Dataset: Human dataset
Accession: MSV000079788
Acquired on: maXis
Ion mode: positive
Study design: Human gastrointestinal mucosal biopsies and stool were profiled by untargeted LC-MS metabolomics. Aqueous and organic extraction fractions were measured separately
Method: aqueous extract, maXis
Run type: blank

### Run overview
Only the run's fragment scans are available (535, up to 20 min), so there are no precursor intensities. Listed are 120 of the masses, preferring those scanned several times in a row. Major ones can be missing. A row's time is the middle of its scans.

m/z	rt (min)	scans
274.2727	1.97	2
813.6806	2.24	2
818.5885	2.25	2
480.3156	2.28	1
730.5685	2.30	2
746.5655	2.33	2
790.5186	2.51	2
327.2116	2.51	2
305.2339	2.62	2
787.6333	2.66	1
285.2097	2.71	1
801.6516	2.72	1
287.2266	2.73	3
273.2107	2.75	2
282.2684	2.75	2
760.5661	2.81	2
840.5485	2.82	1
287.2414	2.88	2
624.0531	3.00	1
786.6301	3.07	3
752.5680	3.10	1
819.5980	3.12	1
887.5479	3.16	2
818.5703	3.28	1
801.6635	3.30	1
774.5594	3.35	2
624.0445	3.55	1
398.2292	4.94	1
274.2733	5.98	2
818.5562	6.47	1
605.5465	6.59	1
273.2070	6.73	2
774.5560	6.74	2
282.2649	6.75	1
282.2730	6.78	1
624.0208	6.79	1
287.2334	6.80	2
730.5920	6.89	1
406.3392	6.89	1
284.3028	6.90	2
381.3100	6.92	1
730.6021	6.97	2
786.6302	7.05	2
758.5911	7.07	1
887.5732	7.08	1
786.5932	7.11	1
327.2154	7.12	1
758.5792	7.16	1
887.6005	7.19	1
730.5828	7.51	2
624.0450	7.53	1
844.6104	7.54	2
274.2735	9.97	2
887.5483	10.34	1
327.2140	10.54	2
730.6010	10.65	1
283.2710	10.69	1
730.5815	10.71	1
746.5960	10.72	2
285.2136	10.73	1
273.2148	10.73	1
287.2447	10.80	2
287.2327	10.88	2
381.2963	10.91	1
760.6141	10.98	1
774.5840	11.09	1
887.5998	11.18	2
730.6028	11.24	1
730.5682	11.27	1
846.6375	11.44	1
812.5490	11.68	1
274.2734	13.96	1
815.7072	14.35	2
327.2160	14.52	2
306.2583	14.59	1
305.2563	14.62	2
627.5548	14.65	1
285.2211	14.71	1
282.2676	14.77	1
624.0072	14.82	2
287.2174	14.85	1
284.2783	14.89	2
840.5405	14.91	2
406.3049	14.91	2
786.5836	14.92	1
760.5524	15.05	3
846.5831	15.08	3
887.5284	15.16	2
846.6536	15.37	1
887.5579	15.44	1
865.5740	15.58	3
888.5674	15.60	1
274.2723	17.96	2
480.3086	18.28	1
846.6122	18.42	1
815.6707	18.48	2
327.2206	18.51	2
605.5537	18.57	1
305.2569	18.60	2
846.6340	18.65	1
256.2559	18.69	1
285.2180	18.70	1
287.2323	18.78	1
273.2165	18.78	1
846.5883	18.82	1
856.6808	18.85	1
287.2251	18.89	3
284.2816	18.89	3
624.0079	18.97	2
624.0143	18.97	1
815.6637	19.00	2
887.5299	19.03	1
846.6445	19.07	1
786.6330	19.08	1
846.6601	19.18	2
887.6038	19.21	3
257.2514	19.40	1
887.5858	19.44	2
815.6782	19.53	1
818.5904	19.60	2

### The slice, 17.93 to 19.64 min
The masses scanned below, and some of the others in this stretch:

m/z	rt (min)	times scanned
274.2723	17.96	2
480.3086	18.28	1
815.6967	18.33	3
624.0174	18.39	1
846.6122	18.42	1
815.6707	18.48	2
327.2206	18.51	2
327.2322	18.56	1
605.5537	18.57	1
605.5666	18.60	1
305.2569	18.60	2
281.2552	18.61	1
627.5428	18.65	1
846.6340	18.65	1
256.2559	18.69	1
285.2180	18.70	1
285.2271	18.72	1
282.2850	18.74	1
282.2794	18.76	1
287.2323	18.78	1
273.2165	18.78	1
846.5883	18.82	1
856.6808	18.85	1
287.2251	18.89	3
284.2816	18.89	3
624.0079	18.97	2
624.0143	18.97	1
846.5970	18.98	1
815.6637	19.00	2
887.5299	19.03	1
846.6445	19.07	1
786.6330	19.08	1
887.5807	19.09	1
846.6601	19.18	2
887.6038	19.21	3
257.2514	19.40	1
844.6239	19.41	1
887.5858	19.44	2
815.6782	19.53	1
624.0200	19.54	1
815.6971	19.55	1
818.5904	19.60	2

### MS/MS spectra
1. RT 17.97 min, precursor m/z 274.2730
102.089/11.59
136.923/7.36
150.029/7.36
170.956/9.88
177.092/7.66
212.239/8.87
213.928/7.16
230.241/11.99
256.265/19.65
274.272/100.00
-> Ion formula probably C16H36NO2+.

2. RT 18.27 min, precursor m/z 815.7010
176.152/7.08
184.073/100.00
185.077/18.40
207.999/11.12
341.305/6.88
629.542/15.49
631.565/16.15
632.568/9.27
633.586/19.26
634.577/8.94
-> sphingomyelin; SM 42:1;O2; C47H95N2O6P; [M+H]+.
Fragment ions: 184.073 = C5H15NO4P+; 207.999 = C5H7NO6P+; 633.586 = C40H77N2O3+

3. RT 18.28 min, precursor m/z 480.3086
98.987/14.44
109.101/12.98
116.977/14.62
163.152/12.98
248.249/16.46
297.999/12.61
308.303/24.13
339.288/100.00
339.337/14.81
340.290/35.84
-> [M+H]+ of LPE 18:1, C23H46NO7P (rule-based lipid annotation).
Fragment ions: 109.101 = C8H13+; 339.288 = C21H39O3+

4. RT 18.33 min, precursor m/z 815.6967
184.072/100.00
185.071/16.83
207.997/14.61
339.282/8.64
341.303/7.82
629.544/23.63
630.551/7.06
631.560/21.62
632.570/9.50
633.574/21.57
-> [M+H]+ of SM 42:1;O2, C47H95N2O6P (rule-based lipid annotation). Sum composition; the individual chains are not resolved.
Fragment ions: 184.072 = C5H15NO4P+; 341.303 = C21H41O3+; 632.570 = C37H79NO4P+

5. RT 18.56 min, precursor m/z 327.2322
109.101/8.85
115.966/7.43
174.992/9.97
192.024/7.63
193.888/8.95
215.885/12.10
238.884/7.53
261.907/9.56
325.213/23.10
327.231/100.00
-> Fragments with one fitting formula: 109.101 C8H13+.

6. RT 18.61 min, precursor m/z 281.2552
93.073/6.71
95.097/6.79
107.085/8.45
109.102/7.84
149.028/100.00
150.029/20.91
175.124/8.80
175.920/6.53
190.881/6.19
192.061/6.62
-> No confident match or formula.

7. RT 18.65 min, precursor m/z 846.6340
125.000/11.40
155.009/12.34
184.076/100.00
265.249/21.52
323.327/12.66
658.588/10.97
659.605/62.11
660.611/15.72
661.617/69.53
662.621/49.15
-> Unknown.

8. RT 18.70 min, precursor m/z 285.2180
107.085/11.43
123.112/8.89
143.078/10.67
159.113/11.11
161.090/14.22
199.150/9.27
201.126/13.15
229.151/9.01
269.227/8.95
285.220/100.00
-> Composition C20H29O+; not identified further. This scan alone may not settle the call.

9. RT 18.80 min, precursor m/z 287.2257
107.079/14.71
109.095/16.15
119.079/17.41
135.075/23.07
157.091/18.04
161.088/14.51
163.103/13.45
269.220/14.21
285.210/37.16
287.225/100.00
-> Not annotated.

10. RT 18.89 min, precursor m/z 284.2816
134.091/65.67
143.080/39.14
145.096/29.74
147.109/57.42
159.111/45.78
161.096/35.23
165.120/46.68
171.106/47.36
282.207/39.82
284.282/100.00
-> Unassigned.

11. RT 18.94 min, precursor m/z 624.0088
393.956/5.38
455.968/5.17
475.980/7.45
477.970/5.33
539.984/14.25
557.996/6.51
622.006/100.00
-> Reads as inorganic or metal-containing ion.

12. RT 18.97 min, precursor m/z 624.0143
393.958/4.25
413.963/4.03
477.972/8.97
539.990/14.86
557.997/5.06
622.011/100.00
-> Reads as inorganic or metal-containing ion.

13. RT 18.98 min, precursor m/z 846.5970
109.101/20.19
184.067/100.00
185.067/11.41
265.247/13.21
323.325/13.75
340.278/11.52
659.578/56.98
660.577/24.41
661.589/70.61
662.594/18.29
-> Ion formula probably C49H85NO8P+.

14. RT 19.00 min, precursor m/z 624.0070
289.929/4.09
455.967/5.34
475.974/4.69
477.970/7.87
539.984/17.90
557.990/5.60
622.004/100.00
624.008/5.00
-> Reads as inorganic or metal-containing ion.

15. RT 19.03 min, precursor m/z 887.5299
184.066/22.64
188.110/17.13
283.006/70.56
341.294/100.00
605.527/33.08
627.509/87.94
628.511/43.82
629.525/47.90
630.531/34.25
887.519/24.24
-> No confident match or formula.

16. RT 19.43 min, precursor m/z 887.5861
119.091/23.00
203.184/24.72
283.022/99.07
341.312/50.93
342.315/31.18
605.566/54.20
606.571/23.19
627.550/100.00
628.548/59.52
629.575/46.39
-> Not annotated.

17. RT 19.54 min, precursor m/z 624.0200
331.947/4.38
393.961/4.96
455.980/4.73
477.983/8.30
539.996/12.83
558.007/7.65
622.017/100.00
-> Reads as inorganic or metal-containing ion.

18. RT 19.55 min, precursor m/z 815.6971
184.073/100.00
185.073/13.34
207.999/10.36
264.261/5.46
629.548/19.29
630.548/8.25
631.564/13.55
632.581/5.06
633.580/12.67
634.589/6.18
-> [M+H]+ of SM 42:1;O2, C47H95N2O6P (rule-based lipid annotation).
Fragment ions: 184.073 = C5H15NO4P+; 207.999 = C5H7NO6P+

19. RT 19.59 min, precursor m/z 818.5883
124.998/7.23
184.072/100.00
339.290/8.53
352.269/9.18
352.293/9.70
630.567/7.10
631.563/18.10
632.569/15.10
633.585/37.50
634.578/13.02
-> Lipid: PS 38:1 (C44H84NO10P, [M+H]+).
Fragment ions: 339.290 = C21H39O3+; 352.269 = C17H38NO6+; 631.563 = C41H75O4+; 632.569 = C37H79NO4P+; 634.578 = C40H76NO4+

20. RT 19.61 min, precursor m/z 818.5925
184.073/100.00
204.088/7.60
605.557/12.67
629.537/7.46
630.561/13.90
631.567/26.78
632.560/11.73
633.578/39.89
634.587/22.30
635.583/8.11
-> Fragments are those of a phosphatidylserine. Mass fits PS 38:1, C44H84NO10P, as [M+H]+. Sum composition; the individual chains are not resolved.
Fragment ions: 605.557 = C36H78O4P+; 631.567 = C41H75O4+; 632.560 = C40H74NO4+; 633.578 = C41H77O4+; 634.587 = C37H81NO4P+

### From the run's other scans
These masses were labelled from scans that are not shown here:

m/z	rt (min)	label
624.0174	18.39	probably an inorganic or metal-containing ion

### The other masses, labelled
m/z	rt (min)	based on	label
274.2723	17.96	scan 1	tentatively C16H36NO2+
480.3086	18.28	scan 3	LPE 18:1, C23H46NO7P [M+H]+
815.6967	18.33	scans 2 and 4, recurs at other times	SM 42:1;O2, C47H95N2O6P [M+H]+ (perhaps background, or a peak's tail)
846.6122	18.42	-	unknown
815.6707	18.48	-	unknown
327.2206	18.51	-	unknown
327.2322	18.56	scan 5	unknown
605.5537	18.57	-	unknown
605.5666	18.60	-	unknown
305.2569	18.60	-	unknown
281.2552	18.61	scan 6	unknown
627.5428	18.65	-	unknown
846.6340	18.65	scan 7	unknown
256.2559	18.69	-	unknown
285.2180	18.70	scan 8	probably C20H29O+
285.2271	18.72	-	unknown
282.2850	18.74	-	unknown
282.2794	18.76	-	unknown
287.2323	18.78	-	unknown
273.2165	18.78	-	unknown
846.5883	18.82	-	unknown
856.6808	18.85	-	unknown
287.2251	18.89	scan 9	unknown
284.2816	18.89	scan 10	unknown
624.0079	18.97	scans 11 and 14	probably an inorganic or metal-containing ion
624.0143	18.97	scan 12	probably an inorganic or metal-containing ion
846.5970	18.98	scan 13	tentatively C49H85NO8P+
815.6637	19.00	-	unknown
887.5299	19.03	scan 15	unknown
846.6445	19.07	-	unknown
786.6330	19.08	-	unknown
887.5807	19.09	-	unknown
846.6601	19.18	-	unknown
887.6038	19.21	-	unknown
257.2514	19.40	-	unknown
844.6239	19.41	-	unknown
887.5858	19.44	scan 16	unknown
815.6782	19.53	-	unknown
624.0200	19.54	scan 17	probably an inorganic or metal-containing ion
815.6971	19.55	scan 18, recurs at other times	SM 42:1;O2, C47H95N2O6P [M+H]+ (perhaps background, or a peak's tail)
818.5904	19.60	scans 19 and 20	PS 38:1, C44H84NO10P [M+H]+